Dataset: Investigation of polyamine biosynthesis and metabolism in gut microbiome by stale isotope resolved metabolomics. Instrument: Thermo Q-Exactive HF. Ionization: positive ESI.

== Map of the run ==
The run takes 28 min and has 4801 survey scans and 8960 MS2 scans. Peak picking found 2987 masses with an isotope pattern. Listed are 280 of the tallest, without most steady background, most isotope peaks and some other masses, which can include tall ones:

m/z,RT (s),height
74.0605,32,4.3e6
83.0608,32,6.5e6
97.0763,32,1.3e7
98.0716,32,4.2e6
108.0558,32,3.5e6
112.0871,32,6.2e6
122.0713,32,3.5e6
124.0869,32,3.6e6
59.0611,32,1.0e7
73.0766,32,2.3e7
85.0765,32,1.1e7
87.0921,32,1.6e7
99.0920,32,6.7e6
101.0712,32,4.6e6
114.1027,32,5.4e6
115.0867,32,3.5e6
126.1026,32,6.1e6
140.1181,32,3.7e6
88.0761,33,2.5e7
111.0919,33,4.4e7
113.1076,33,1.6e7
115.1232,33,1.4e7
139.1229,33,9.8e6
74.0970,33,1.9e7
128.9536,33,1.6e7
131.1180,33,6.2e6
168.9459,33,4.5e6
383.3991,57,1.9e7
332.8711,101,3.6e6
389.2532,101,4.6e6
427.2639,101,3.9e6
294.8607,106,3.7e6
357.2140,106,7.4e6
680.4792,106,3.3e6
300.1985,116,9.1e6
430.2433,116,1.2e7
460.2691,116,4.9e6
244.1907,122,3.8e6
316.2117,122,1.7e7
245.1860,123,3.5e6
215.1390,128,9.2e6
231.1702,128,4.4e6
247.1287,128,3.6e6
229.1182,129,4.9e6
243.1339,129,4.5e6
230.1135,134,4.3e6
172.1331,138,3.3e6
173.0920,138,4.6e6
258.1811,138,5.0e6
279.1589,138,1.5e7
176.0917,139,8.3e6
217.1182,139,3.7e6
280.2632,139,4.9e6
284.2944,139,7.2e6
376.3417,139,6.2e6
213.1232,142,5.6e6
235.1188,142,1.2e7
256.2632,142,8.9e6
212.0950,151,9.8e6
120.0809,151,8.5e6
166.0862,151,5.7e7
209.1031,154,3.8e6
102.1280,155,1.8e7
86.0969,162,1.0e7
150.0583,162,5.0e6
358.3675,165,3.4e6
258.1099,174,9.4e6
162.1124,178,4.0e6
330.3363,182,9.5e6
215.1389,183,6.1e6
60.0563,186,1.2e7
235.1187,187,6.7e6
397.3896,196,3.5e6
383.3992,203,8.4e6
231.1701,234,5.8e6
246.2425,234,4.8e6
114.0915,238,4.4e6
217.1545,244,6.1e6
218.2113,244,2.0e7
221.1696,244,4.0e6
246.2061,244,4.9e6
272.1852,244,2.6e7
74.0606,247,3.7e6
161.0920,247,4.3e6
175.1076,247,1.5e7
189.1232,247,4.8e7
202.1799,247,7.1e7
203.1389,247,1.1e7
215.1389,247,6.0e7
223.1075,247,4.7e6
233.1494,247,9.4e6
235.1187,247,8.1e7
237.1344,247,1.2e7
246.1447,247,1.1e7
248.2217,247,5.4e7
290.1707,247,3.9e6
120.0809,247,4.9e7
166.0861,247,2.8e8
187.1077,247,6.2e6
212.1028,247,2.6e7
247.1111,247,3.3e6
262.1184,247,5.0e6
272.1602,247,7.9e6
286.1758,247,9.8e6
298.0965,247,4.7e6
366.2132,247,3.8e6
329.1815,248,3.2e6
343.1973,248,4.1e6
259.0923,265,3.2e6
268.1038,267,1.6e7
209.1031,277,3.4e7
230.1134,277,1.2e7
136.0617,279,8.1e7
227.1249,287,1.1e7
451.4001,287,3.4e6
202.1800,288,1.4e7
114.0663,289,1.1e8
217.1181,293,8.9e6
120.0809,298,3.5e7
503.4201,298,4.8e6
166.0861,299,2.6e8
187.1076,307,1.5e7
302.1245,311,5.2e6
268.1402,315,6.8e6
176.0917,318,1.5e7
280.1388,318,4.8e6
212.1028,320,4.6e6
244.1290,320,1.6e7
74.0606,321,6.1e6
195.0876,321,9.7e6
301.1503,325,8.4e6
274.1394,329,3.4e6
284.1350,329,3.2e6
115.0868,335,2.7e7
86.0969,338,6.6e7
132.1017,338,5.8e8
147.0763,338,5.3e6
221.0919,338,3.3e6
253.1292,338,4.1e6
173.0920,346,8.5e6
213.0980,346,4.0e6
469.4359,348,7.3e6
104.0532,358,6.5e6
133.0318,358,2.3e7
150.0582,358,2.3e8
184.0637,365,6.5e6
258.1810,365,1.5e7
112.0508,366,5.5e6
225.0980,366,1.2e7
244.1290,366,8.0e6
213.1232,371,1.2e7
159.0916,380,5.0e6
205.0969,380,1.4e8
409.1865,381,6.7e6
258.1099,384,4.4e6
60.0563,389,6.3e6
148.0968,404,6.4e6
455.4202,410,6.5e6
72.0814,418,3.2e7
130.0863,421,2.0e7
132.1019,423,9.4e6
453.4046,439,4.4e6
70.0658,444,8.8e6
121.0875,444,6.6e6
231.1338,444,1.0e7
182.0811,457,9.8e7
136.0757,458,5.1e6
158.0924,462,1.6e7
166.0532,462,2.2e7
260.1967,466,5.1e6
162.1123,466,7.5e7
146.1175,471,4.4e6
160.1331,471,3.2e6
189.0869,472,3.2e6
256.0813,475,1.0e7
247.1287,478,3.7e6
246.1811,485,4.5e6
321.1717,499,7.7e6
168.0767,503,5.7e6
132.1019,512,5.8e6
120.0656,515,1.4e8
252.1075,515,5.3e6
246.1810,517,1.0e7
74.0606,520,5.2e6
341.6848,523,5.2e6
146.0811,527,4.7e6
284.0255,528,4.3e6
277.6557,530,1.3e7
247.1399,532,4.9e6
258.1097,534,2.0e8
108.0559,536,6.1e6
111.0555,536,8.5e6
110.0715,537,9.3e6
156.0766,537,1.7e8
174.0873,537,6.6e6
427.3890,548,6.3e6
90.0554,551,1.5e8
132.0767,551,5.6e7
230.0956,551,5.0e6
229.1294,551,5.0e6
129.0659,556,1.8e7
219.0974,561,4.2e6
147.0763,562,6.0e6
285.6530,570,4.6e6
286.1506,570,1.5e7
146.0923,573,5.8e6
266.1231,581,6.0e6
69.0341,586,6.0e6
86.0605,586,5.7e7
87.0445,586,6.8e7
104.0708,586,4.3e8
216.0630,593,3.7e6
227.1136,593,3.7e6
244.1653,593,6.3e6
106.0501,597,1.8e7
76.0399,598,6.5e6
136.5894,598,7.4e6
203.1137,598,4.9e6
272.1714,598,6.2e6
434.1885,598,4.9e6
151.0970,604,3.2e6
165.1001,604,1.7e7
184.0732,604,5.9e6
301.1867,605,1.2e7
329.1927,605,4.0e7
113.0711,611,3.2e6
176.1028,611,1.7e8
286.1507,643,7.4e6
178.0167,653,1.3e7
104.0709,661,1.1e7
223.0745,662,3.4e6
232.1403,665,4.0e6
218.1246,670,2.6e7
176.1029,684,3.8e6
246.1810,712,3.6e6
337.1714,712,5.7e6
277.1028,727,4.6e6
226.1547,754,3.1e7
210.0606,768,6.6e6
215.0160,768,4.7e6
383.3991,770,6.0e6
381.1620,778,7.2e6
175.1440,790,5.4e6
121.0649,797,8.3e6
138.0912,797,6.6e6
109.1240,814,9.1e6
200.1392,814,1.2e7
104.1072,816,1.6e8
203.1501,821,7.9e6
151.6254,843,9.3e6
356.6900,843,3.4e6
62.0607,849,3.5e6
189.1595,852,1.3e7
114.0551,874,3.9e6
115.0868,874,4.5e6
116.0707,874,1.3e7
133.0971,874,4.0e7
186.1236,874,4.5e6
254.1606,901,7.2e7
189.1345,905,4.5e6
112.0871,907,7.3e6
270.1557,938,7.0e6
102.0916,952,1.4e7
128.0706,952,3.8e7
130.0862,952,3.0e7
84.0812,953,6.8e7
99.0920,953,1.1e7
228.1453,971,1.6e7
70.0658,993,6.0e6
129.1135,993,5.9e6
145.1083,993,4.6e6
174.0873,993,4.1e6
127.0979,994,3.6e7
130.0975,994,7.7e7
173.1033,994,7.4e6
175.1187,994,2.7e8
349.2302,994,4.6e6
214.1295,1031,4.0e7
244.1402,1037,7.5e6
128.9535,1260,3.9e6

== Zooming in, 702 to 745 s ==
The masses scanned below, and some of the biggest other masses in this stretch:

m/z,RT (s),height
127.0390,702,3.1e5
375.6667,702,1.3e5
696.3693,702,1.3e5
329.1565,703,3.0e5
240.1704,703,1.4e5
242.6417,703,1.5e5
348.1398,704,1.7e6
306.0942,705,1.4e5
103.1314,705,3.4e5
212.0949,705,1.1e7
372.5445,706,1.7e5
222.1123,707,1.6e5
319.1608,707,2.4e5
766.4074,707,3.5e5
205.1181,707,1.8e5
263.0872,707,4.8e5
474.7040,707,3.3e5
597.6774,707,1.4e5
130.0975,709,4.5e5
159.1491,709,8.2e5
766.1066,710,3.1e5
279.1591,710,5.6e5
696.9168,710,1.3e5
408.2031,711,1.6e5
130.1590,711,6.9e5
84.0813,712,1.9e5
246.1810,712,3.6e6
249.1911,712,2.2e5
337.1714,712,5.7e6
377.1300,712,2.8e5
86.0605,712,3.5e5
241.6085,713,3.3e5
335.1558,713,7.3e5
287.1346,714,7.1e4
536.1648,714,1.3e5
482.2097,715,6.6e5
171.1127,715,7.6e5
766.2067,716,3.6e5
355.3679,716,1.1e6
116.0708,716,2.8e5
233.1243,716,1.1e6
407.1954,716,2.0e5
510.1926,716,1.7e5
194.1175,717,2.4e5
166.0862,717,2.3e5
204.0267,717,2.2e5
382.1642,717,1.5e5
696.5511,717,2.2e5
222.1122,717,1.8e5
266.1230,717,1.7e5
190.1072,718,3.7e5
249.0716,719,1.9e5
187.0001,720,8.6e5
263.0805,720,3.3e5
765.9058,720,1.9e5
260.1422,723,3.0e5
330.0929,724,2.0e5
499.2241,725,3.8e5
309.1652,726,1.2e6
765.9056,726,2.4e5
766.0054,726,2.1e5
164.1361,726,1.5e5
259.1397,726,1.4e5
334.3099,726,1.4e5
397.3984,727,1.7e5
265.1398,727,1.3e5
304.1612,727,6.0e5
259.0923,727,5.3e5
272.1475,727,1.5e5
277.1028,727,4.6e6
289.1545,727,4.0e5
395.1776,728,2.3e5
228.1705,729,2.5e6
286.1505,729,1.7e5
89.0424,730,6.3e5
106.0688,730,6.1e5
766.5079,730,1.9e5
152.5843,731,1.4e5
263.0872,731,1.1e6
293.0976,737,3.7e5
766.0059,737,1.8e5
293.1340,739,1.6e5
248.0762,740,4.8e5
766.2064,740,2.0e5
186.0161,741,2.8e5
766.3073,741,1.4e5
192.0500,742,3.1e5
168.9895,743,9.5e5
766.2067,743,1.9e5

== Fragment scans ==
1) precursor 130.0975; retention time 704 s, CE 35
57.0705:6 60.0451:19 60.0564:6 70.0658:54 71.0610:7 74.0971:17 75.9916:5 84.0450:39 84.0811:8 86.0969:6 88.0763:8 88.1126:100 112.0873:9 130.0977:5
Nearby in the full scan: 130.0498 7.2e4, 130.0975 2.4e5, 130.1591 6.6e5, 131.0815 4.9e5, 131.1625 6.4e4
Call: Ion formula probably C5H12N3O+. Possibly formed in the source. (p = 0.88) The spectrum may be mixed.
Peak formulas, by exact mass: 57.0705 C4H9+ (loss of CH3N3O) | 60.0451 C2H6NO+ (loss of C3H6N2) | 70.0658 C4H8N+ (loss of CH4N2O) | 71.0610 C3H7N2+ (loss of C2H5NO) | 74.0971 C4H12N+ (loss of CN2O) | 84.0450 C4H6NO+ (loss of CH6N2) | 88.0763 C4H10NO+ (loss of CH2N2) | 112.0873 C5H10N3+ (loss of H2O) | 130.0977 precursor

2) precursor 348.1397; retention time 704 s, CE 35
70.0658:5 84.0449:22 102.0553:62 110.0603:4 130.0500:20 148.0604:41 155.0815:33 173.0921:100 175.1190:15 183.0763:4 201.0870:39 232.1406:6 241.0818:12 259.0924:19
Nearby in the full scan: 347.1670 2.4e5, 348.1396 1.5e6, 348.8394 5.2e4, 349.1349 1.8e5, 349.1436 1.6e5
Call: Likely formula C13H21N3O8 ([M+H]+, ion C13H22N3O8+). (p = 1.00).
Candidates for C13H21N3O8 [M+H]+, with the chance of each: Ala-Glu-Glu, CC(N)C(=O)NC(CCC(=O)O)C(=O)NC(CCC(=O)O)C(=O)O, p=0.07 | Glu-Ala-Glu, CC(NC(=O)C(N)CCC(=O)O)C(=O)NC(CCC(=O)O)C(=O)O, p=0.05 | other, p=0.88
Peak formulas, by exact mass: 70.0658 C4H8N+ | 84.0449 C4H6NO+ | 102.0553 C4H8NO2+ | 130.0500 C5H8NO3+ | 148.0604 C5H10NO4+ | 155.0815 C7H11N2O2+ | 173.0921 C7H13N2O3+ | 183.0763 C8H11N2O3+ | 201.0870 C8H13N2O4+ | 241.0818 C10H13N2O5+ | 259.0924 C10H15N2O6+ (loss of C3H7NO2)

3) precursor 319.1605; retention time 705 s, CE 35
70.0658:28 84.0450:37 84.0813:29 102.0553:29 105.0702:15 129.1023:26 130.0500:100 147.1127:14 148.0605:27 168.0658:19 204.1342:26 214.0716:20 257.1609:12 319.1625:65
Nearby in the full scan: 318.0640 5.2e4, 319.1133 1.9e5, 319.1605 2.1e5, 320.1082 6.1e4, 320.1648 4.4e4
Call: Likely formula C12H22N4O6 ([M+H]+, ion C12H23N4O6+). (p = 0.94).
Candidates for C12H22N4O6 [M+H]+, with the chance of each: aspartylglycyllysine, NCCCCC(NC(=O)CNC(=O)C(N)CC(=O)O)C(=O)O, p=0.24 | other, p=0.76
Peak formulas, by exact mass: 70.0658 C4H8N+ | 84.0450 C4H6NO+ | 84.0813 C5H10N+ | 102.0553 C4H8NO2+ | 105.0702 C8H9+ | 129.1023 C6H13N2O+ | 130.0500 C5H8NO3+ | 147.1127 C6H15N2O2+ | 148.0605 C5H10NO4+ | 168.0658 C8H10NO3+ | 204.1342 C8H18N3O3+ | 214.0716 C9H12NO5+ | 257.1609 C11H21N4O3+ (loss of CH2O3) | 319.1625 precursor

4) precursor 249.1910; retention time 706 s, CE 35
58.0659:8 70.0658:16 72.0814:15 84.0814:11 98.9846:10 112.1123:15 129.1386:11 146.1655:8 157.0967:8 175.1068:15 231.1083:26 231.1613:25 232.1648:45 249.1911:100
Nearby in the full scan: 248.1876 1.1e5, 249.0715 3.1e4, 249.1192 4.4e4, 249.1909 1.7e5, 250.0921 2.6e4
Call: Losses from the precursor: NH3 to 232.1648. By mass alone: 146.1655 C7H20N3+, 129.1386 C7H17N2+, 112.1123 C7H14N+, 84.0814 C5H10N+, 72.0814 C4H10N+, 70.0658 C4H8N+.

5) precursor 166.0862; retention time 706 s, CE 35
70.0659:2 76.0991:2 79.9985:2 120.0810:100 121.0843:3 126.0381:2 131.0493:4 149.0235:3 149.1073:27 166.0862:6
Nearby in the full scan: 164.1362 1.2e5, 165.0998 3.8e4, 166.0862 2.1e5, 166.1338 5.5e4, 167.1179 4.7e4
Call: Likely formula C9H11NO2 ([M+H]+, ion C9H12NO2+). This scan alone may not settle the call. (p = 0.80).
Peak formulas, by exact mass: 120.0810 C8H10N+ (loss of CH2O2) | 166.0862 precursor

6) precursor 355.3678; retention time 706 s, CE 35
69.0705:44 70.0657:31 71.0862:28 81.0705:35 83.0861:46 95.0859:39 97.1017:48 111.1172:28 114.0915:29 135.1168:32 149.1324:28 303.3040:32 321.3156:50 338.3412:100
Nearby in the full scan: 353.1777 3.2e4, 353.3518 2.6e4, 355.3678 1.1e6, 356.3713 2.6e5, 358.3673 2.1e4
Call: Ion formula C22H47N2O+; adduct and structure open. (p = 0.98).
Peak formulas, by exact mass: 69.0705 C5H9+ | 70.0657 C4H8N+ | 71.0862 C5H11+ | 81.0705 C6H9+ | 83.0861 C6H11+ | 95.0859 C7H11+ | 97.1017 C7H13+ | 111.1172 C8H15+ | 114.0915 C6H12NO+ | 135.1168 C10H15+ | 149.1324 C11H17+

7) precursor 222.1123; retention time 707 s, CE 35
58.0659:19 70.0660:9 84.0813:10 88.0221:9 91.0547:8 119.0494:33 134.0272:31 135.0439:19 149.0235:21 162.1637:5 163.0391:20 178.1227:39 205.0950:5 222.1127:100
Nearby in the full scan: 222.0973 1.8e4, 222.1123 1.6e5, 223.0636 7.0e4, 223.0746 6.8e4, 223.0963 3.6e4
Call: Ion formula C12H16NO3+; adduct and structure open. This scan alone may not settle the call. (p = 0.97).
Peak formulas, by exact mass: 58.0659 C3H8N+ | 70.0660 C4H8N+ | 84.0813 C5H10N+ | 91.0547 C7H7+ | 119.0494 C8H7O+ | 135.0439 C8H7O2+ (loss of C4H9NO) | 149.0235 C8H5O3+ (loss of C4H11N) | 163.0391 C9H7O3+ (loss of C3H9N) | 178.1227 C11H16NO+ (loss of CO2) | 222.1127 precursor

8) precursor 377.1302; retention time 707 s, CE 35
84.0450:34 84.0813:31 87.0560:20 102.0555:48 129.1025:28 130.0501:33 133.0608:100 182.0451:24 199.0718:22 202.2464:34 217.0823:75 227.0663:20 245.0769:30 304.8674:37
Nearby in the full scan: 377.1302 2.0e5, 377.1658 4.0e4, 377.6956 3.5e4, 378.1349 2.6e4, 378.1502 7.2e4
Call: Likely formula C13H20N4O9 ([M+H]+, ion C13H21N4O9+). (p = 0.94).
Candidates for C13H20N4O9 [M+H]+, with the chance of each: Asp-Glu-Asn, NC(=O)CC(NC(=O)C(CCC(=O)O)NC(=O)C(N)CC(=O)O)C(=O)O, p=0.46 | Glu-Asp-Asn, NC(=O)CC(NC(=O)C(CC(=O)O)NC(=O)C(N)CCC(=O)O)C(=O)O, p=0.03 | other, p=0.51
Peak formulas, by exact mass: 84.0450 C4H6NO+ | 84.0813 C5H10N+ | 87.0560 C3H7N2O+ | 102.0555 C4H8NO2+ | 129.1025 C6H13N2O+ | 130.0501 C5H8NO3+ | 133.0608 C4H9N2O3+ | 182.0451 C8H8NO4+ | 199.0718 C8H11N2O4+ | 217.0823 C8H13N2O5+ | 227.0663 C9H11N2O5+ | 245.0769 C9H13N2O6+

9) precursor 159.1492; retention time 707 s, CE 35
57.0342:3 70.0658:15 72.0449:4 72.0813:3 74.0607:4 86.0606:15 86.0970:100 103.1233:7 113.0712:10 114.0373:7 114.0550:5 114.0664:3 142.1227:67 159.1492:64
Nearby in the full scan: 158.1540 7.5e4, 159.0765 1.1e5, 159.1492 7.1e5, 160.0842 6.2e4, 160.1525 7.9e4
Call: [M+H]+, C8H18N2O, CCC(=O)NCCCCCN, C3:0 Cadaverine [level 2].
Peak formulas, by exact mass: 57.0342 C3H5O+ | 74.0607 C3H8NO+ (loss of C5H11N) | 86.0606 C4H8NO+ (loss of C4H11N) | 86.0970 C5H12N+ (loss of C3H7NO) | 103.1233 C5H15N2+ (loss of C3H4O) | 142.1227 C8H16NO+ (loss of NH3) | 159.1492 precursor

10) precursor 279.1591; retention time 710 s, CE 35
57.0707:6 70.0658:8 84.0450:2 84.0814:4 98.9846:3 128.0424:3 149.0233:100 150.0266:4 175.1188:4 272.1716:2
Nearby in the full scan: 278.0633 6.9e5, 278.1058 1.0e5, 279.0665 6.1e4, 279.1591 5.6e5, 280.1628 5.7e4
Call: Tentatively Diisobutyl phthalate, CC(C)COC(=O)c1ccccc1C(=O)OCC(C)C or a related isomer (C16H22O4, [M+H]+). (p = 0.59). Likely class: Benzene and substituted derivatives.
Peak formulas, by exact mass: 57.0707 C4H9+ | 149.0233 C8H5O3+

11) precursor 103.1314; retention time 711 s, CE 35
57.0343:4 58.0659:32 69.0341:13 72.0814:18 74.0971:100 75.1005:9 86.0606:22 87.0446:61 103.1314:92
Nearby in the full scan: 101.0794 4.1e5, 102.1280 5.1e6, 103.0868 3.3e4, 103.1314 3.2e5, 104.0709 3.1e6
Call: Unknown.

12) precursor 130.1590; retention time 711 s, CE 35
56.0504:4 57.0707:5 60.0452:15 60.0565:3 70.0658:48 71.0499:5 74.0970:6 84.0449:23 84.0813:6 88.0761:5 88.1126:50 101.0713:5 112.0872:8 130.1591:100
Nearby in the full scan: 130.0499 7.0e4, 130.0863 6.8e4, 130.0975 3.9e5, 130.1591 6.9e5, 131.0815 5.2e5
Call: Ion formula C8H20N+; adduct and structure open.

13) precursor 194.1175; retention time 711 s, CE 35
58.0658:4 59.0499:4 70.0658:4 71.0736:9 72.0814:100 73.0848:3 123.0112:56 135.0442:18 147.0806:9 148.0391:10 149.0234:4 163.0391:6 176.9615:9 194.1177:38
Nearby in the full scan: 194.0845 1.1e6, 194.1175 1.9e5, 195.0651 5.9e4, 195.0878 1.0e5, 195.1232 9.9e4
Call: By mass alone: 72.0814 C4H10N+. The spectrum may be mixed.

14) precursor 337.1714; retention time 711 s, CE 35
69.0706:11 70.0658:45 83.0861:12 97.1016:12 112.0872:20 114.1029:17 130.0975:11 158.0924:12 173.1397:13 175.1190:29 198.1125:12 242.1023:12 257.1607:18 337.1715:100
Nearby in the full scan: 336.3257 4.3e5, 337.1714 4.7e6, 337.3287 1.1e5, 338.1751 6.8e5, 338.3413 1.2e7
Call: Likely formula C12H24N4O7 ([M+H]+, ion C12H25N4O7+). (p = 0.95).
Candidates for C12H24N4O7 [M+H]+, with the chance of each: N2-Fructopyranosylarginine, N=C(N)NCCCC(NCC1(O)OCC(O)C(O)C1O)C(=O)O, p=0.22 | NC(N)=NCCCC(NCC(=O)C(O)C(O)C(O)CO)C(=O)O, p=0.09 | NC(N)=NCCCC(NC1C(O)OC(CO)C(O)C1O)C(=O)O, p=0.05 | other, p=0.64
Peak formulas, by exact mass: 69.0706 C5H9+ | 70.0658 C4H8N+ | 83.0861 C6H11+ | 97.1016 C7H13+ | 112.0872 C5H10N3+ | 114.1029 C5H12N3+ | 130.0975 C5H12N3O+ | 158.0924 C6H12N3O2+ | 173.1397 C7H17N4O+ | 175.1190 C6H15N4O2+ | 198.1125 C10H16NO3+ | 242.1023 C11H16NO5+ | 257.1607 C11H21N4O3+ (loss of CH4O4) | 337.1715 precursor

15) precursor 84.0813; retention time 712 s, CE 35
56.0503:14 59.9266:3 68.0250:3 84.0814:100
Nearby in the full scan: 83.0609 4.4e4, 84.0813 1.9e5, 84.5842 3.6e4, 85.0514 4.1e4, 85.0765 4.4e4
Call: Ion formula probably C5H10N+. (p = 0.72).
Peak formulas, by exact mass: 56.0503 C3H6N+ (loss of C2H4) | 84.0814 precursor

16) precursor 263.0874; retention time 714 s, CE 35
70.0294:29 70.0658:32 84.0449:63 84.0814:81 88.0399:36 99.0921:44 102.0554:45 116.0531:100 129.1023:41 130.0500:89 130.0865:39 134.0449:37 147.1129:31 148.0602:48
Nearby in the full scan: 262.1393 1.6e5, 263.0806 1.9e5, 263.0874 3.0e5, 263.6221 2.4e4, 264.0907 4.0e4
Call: Likely formula C9H14N2O7 ([M+H]+, ion C9H15N2O7+). (p = 0.99).
Peak formulas, by exact mass: 70.0294 C3H4NO+ | 70.0658 C4H8N+ | 84.0449 C4H6NO+ | 84.0814 C5H10N+ | 88.0399 C3H6NO2+ | 99.0921 C5H11N2+ | 102.0554 C4H8NO2+ | 129.1023 C6H13N2O+ | 130.0500 C5H8NO3+ | 130.0865 C6H12NO2+ | 134.0449 C4H8NO4+ | 147.1129 C6H15N2O2+ | 148.0602 C5H10NO4+

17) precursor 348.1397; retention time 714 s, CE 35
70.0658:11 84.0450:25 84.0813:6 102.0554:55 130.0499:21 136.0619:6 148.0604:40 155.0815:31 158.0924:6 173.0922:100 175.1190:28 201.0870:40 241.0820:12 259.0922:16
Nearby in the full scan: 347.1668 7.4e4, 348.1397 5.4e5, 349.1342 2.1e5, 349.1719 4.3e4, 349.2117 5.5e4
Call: Likely formula C13H21N3O8 ([M+H]+, ion C13H22N3O8+). (p = 1.00).
Candidates for C13H21N3O8 [M+H]+, with the chance of each: Ala-Glu-Glu, CC(N)C(=O)NC(CCC(=O)O)C(=O)NC(CCC(=O)O)C(=O)O, p=0.07 | Glu-Ala-Glu, CC(NC(=O)C(N)CCC(=O)O)C(=O)NC(CCC(=O)O)C(=O)O, p=0.05 | other, p=0.88
Peak formulas, by exact mass: 70.0658 C4H8N+ | 84.0450 C4H6NO+ | 84.0813 C5H10N+ | 102.0554 C4H8NO2+ | 130.0499 C5H8NO3+ | 148.0604 C5H10NO4+ | 155.0815 C7H11N2O2+ | 158.0924 C6H12N3O2+ | 173.0922 C7H13N2O3+ | 201.0870 C8H13N2O4+ | 241.0820 C10H13N2O5+ | 259.0922 C10H15N2O6+ (loss of C3H7NO2)

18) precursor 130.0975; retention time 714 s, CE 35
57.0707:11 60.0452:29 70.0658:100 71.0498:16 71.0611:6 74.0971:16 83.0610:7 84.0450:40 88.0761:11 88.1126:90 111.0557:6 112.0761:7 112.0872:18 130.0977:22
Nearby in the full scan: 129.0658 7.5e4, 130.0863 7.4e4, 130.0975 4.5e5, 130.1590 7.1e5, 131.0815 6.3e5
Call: Ion formula probably C5H12N3O+. (p = 0.88) The spectrum may be mixed.
Peak formulas, by exact mass: 57.0707 C4H9+ (loss of CH3N3O) | 60.0452 C2H6NO+ (loss of C3H6N2) | 70.0658 C4H8N+ (loss of CH4N2O) | 71.0498 C4H7O+ (loss of CH5N3) | 71.0611 C3H7N2+ (loss of C2H5NO) | 74.0971 C4H12N+ (loss of CN2O) | 83.0610 C4H7N2+ (loss of CH5NO) | 84.0450 C4H6NO+ (loss of CH6N2) | 88.0761 C4H10NO+ (loss of CH2N2) | 112.0872 C5H10N3+ (loss of H2O) | 130.0977 precursor

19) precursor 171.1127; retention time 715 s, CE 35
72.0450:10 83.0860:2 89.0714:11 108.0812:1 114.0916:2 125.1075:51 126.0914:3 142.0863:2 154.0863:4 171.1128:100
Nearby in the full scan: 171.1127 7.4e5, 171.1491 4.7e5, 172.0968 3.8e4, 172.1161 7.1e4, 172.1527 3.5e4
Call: Ion formula C8H15N2O2+; adduct and structure open. (p = 0.99).
Peak formulas, by exact mass: 72.0450 C3H6NO+ (loss of C5H9NO) | 89.0714 C3H9N2O+ (loss of C5H6O) | 125.1075 C7H13N2+ (loss of CH2O2) | 126.0914 C7H12NO+ (loss of CH3NO) | 142.0863 C7H12NO2+ (loss of CH3N) | 154.0863 C8H12NO2+ (loss of NH3) | 171.1128 precursor

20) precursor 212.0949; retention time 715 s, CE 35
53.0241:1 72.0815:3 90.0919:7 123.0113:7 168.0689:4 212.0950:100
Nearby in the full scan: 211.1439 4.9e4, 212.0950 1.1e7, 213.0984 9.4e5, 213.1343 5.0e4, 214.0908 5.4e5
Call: Ion formula C7H18NO4S+; adduct and structure open. (p = 1.00). Likely class: Organic sulfonic acids and derivatives.
Peak formulas, by exact mass: 72.0815 C4H10N+ | 90.0919 C4H12NO+ | 123.0113 C3H7O3S+ (loss of C4H11NO) | 168.0689 C5H14NO3S+ (loss of C2H4O) | 212.0950 precursor

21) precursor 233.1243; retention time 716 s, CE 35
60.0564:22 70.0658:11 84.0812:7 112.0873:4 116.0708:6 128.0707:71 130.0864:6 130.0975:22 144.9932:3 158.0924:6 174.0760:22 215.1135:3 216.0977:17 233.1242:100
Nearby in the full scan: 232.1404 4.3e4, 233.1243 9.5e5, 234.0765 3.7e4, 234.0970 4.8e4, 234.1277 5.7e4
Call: Likely formula C8H16N4O4 ([M+H]+, ion C8H17N4O4+). (p = 0.97). Likely class: Carboxylic acids and derivatives.
Candidates for C8H16N4O4 [M+H]+, with the chance of each: 5-carbamimidamido-2-(carboxymethylamino)pentanoic acid, N=C(N)NCCCC(NCC(=O)O)C(=O)O, p=0.24 | other, p=0.76
Peak formulas, by exact mass: 70.0658 C4H8N+ | 84.0812 C5H10N+ | 112.0873 C5H10N3+ | 116.0708 C5H10NO2+ | 128.0707 C6H10NO2+ | 130.0864 C6H12NO2+ | 130.0975 C5H12N3O+ | 158.0924 C6H12N3O2+ (loss of C2H5NO2) | 174.0760 C7H12NO4+ (loss of CH5N3) | 215.1135 C8H15N4O3+ (loss of H2O) | 216.0977 C8H14N3O4+ (loss of NH3) | 233.1242 precursor

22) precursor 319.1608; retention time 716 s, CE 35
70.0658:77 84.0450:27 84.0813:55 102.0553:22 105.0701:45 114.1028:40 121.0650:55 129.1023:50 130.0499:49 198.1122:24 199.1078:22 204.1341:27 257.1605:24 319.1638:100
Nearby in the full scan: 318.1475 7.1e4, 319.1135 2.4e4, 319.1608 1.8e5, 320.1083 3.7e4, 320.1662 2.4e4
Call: Ion formula C12H23N4O6+; adduct and structure open. This scan alone may not settle the call. (p = 0.93).
Peak formulas, by exact mass: 70.0658 C4H8N+ | 84.0450 C4H6NO+ | 84.0813 C5H10N+ | 102.0553 C4H8NO2+ | 105.0701 C8H9+ | 114.1028 C5H12N3+ | 121.0650 C8H9O+ | 129.1023 C6H13N2O+ | 130.0499 C5H8NO3+ | 198.1122 C10H16NO3+ | 199.1078 C9H15N2O3+ | 204.1341 C8H18N3O3+ | 257.1605 C11H21N4O3+ (loss of CH2O3) | 319.1638 precursor

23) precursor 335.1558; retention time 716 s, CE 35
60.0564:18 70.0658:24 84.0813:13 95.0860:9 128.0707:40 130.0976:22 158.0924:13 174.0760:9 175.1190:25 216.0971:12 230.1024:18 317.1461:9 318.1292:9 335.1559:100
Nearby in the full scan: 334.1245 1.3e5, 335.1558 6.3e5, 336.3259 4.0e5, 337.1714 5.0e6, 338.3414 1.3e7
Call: Likely formula C12H22N4O7 ([M+H]+, ion C12H23N4O7+). (p = 0.93).
Peak formulas, by exact mass: 70.0658 C4H8N+ | 84.0813 C5H10N+ | 95.0860 C7H11+ | 128.0707 C6H10NO2+ | 130.0976 C5H12N3O+ | 158.0924 C6H12N3O2+ | 174.0760 C7H12NO4+ | 175.1190 C6H15N4O2+ | 230.1024 C10H16NO5+ | 317.1461 C12H21N4O6+ (loss of H2O) | 335.1559 precursor

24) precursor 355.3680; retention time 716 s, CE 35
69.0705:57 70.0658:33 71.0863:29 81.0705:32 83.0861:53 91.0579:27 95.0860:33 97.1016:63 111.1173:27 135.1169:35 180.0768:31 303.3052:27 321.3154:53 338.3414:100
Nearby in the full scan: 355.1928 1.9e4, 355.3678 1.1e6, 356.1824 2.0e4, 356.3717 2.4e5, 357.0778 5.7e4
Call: Likely formula C22H43NO ([M+NH4]+, ion C22H47N2O+). (p = 0.81).
Peak formulas, by exact mass: 69.0705 C5H9+ | 70.0658 C4H8N+ | 71.0863 C5H11+ | 81.0705 C6H9+ | 83.0861 C6H11+ | 95.0860 C7H11+ | 97.1016 C7H13+ | 111.1173 C8H15+ | 135.1169 C10H15+ | 338.3414 C22H44NO+ (loss of NH3)

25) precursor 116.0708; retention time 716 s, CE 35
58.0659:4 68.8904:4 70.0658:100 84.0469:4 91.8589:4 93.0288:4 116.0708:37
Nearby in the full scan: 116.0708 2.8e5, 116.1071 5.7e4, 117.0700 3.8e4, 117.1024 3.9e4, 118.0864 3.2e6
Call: Ion formula C5H10NO2+; adduct and structure open. Possibly formed in the source. (p = 1.00).
Peak formulas, by exact mass: 58.0659 C3H8N+ (loss of C2H2O2) | 70.0658 C4H8N+ (loss of CH2O2) | 116.0708 precursor

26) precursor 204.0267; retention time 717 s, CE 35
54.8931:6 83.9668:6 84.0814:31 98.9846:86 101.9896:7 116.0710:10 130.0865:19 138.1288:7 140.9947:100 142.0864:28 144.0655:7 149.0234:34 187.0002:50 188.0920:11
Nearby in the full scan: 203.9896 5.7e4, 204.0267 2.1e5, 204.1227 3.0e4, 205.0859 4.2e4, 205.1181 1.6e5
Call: Ion formula C3H11NO7P+; adduct and structure open. Another ion of the same compound would help confirm this. (p = 0.98).
Peak formulas, by exact mass: 98.9846 H4O4P+ | 140.9947 C2H6O5P+ (loss of CH5NO2) | 187.0002 C3H8O7P+ (loss of NH3)

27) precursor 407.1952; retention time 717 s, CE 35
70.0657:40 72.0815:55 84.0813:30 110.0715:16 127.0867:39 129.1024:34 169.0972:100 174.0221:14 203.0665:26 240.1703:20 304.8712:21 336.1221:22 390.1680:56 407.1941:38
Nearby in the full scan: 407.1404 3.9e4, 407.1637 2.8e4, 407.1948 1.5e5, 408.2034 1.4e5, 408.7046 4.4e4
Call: By mass alone: 169.0972 C8H13N2O2+, 129.1024 C6H13N2O+, 127.0867 C6H11N2O+, 110.0715 C5H8N3+, 84.0813 C5H10N+, 72.0815 C4H10N+, 70.0657 C4H8N+.

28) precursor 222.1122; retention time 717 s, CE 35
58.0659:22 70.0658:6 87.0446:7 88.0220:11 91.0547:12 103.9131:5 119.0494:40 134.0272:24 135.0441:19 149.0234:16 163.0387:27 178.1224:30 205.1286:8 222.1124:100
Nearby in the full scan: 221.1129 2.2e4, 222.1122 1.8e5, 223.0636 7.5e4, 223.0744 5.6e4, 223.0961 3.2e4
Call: Ion formula C12H16NO3+; adduct and structure open. (p = 0.99).
Peak formulas, by exact mass: 58.0659 C3H8N+ | 70.0658 C4H8N+ | 87.0446 C4H7O2+ | 91.0547 C7H7+ | 119.0494 C8H7O+ | 135.0441 C8H7O2+ (loss of C4H9NO) | 149.0234 C8H5O3+ (loss of C4H11N) | 163.0387 C9H7O3+ (loss of C3H9N) | 178.1224 C11H16NO+ (loss of CO2) | 222.1124 precursor

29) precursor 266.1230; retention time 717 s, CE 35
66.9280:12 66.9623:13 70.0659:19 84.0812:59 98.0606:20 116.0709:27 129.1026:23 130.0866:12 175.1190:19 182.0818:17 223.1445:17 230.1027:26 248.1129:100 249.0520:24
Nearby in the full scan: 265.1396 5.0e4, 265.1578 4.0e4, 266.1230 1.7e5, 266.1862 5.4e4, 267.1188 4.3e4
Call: Likely formula C10H19NO7 ([M+H]+, ion C10H20NO7+). (p = 0.96).
Candidates for C10H19NO7 [M+H]+, with the chance of each: 1-[(3-carboxypropyl)amino]-1-deoxy-fructofuranose, O=C(O)CCCNCC1(O)OC(CO)C(O)C1O, p=0.14 | O=CC(NCCCC(=O)O)C(O)C(O)C(O)CO (in silico), p=0.06 | O=C(O)CCCNCC(=O)C(O)C(O)C(O)CO, p=0.06 | other, p=0.74
Peak formulas, by exact mass: 70.0659 C4H8N+ | 84.0812 C5H10N+ | 98.0606 C5H8NO+ | 116.0709 C5H10NO2+ | 130.0866 C6H12NO2+ | 182.0818 C9H12NO3+ | 230.1027 C10H16NO5+ (loss of 2 H2O) | 248.1129 C10H18NO6+ (loss of H2O)

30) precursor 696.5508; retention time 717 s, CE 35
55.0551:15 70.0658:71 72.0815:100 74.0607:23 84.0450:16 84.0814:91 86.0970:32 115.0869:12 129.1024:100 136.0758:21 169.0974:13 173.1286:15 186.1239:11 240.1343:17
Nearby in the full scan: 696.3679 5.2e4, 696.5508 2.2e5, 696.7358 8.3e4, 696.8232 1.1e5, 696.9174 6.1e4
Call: By mass alone: 173.1286 C8H17N2O2+, 169.0974 C8H13N2O2+, 136.0758 C8H10NO+, 129.1024 C6H13N2O+, 115.0869 C5H11N2O+, 86.0970 C5H12N+, 84.0814 C5H10N+, 84.0450 C4H6NO+, 74.0607 C3H8NO+, 72.0815 C4H10N+, 70.0658 C4H8N+. The spectrum may be mixed.

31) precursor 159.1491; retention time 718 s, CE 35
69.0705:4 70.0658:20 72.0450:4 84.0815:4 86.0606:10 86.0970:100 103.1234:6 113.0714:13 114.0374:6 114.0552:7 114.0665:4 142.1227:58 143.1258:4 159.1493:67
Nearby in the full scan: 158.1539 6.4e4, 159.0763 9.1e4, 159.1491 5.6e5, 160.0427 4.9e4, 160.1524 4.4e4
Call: Likely formula C8H18N2O ([M+H]+, ion C8H19N2O+). (p = 0.97).
Candidates for C8H18N2O [M+H]+, with the chance of each: C3:0 Cadaverine, CCC(=O)NCCCCCN, p=0.13 | other, p=0.87
Peak formulas, by exact mass: 70.0658 C4H8N+ (loss of C4H11NO) | 84.0815 C5H10N+ (loss of C3H9NO) | 86.0606 C4H8NO+ (loss of C4H11N) | 86.0970 C5H12N+ (loss of C3H7NO) | 103.1234 C5H15N2+ (loss of C3H4O) | 142.1227 C8H16NO+ (loss of NH3) | 159.1493 precursor

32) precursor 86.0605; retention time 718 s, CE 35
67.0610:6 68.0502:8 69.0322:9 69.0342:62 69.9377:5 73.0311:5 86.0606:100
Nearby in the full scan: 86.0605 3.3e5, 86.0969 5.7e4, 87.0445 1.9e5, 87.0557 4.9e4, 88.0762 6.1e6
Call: Losses from the precursor: NH3 to 69.0342, H2O to 68.0502. By mass alone: 69.0342 C4H5O+.

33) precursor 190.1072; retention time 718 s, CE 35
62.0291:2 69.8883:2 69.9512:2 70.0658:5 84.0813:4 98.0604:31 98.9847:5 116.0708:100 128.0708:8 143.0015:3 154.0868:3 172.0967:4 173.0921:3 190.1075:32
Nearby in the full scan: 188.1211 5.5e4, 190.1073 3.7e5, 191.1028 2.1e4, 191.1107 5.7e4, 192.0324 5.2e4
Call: Ion formula C8H16NO4+; adduct and structure open. (p = 1.00). Likely class: Carboxylic acids and derivatives.
Peak formulas, by exact mass: 70.0658 C4H8N+ | 98.0604 C5H8NO+ (loss of C3H8O3) | 116.0708 C5H10NO2+ (loss of C3H6O2) | 128.0708 C6H10NO2+ (loss of C2H6O2) | 172.0967 C8H14NO3+ (loss of H2O) | 190.1075 precursor

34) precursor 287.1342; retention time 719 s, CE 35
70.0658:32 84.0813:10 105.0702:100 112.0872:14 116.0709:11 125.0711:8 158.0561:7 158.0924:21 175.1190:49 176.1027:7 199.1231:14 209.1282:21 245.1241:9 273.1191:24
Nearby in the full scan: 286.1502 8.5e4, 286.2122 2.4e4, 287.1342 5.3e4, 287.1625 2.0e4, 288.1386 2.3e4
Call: Losses from the precursor: C5H7NO3 to 158.0924. By mass alone: 158.0924 C6H12N3O2+, 125.0711 C6H9N2O+, 116.0709 C5H10NO2+, 112.0872 C5H10N3+, 84.0813 C5H10N+, 70.0658 C4H8N+.

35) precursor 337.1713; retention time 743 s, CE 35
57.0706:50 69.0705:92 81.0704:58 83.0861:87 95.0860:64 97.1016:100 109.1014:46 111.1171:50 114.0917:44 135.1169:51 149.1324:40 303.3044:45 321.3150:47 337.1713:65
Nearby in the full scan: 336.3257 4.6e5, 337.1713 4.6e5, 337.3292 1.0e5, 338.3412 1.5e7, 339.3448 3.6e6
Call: Likely formula C12H24N4O7 ([M+H]+, ion C12H25N4O7+). This scan alone may not settle the call. (p = 0.75).
Peak formulas, by exact mass: 57.0706 C4H9+ | 69.0705 C5H9+ | 81.0704 C6H9+ | 83.0861 C6H11+ | 95.0860 C7H11+ | 97.1016 C7H13+ | 109.1014 C8H13+ | 111.1171 C8H15+ | 114.0917 C6H12NO+ | 135.1169 C10H15+ | 337.1713 precursor

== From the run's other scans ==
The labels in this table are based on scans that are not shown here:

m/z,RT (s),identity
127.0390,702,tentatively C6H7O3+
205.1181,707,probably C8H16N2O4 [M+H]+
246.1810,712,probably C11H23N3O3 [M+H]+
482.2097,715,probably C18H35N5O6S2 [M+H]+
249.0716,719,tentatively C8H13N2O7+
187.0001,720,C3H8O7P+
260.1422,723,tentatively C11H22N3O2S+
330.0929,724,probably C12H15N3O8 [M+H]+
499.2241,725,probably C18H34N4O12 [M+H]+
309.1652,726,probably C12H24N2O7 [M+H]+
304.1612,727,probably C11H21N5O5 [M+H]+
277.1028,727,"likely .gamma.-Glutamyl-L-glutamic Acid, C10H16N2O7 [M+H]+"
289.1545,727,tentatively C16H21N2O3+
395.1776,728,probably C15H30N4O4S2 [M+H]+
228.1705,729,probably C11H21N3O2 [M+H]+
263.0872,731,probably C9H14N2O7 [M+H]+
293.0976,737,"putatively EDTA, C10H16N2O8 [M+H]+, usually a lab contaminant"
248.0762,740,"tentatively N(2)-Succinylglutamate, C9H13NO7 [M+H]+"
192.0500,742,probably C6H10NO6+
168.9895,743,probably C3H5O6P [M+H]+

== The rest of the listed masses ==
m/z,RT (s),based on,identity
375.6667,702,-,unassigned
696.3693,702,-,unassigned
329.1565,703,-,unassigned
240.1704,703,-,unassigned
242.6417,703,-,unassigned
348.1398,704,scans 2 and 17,probably C13H21N3O8 [M+H]+
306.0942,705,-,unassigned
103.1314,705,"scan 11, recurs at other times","unassigned (perhaps background, or a peak's tail)"
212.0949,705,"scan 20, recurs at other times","C7H18NO4S+ (perhaps background, or a peak's tail)"
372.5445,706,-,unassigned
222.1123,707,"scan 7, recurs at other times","probably C12H16NO3+ (perhaps background, or a peak's tail)"
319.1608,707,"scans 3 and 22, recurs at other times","probably C12H22N4O6 [M+H]+ (perhaps background, or a peak's tail)"
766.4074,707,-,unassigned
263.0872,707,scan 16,probably C9H14N2O7 [M+H]+
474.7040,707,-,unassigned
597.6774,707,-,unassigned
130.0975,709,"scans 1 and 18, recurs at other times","tentatively C5H12N3O+ (the spectrum may be mixed) (perhaps background, or a peak's tail)"
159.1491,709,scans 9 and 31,"putatively C3:0 Cadaverine, C8H18N2O [M+H]+"
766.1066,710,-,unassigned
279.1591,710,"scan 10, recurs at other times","tentatively Diisobutyl phthalate or an isomer, C16H22O4 [M+H]+, usually a lab contaminant (perhaps background, or a peak's tail)"
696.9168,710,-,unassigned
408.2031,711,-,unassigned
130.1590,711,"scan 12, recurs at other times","probably C8H20N+ (perhaps background, or a peak's tail)"
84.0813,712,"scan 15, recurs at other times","tentatively C5H10N+ (perhaps background, or a peak's tail)"
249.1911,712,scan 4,unassigned
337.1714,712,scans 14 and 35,probably C12H24N4O7 [M+H]+
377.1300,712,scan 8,probably C13H20N4O9 [M+H]+
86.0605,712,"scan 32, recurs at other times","unassigned (perhaps background, or a peak's tail)"
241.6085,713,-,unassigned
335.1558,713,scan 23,probably C12H22N4O7 [M+H]+
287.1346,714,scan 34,unassigned
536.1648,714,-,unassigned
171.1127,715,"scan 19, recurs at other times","C8H15N2O2+ (perhaps background, or a peak's tail)"
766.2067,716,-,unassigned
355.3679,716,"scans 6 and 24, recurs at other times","probably C22H43NO [M+NH4]+ (perhaps background, or a peak's tail)"
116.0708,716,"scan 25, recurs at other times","C5H10NO2+ (perhaps background, or a peak's tail)"
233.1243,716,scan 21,probably C8H16N4O4 [M+H]+
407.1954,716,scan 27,unassigned
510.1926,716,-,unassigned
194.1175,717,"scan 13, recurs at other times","unassigned (perhaps background, or a peak's tail)"
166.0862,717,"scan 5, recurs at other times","probably C9H11NO2 [M+H]+ (perhaps background, or a peak's tail)"
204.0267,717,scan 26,probably C3H11NO7P+
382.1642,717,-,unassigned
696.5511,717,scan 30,unassigned
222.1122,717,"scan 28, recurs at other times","C12H16NO3+ (perhaps background, or a peak's tail)"
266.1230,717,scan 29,probably C10H19NO7 [M+H]+
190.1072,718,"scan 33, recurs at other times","C8H16NO4+ (perhaps background, or a peak's tail)"
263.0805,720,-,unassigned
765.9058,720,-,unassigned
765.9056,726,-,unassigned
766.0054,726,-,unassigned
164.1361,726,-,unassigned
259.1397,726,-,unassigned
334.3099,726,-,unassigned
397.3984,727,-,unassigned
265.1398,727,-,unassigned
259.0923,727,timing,probably [M+H-H2O]+ of the molecule that gives 277.1028 (likely .gamma.-Glutamyl-L-glutamic Acid)
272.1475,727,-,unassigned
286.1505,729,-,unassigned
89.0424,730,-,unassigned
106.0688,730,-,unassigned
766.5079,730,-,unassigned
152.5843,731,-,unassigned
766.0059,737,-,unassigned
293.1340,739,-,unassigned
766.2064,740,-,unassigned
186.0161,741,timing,probably [M+NH4]+ of the molecule that gives 168.9895 (C3H5O6P)
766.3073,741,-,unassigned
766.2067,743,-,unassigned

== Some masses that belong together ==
- At 727 s, 2 masses probably come from one molecule, likely .gamma.-Glutamyl-L-glutamic Acid (C10H16N2O7): 277.1028 [M+H]+ and 259.0923 [M+H-H2O]+.
- At 743 s, 2 masses probably come from one molecule, C3H5O6P: 168.9895 [M+H]+ and 186.0161 [M+NH4]+.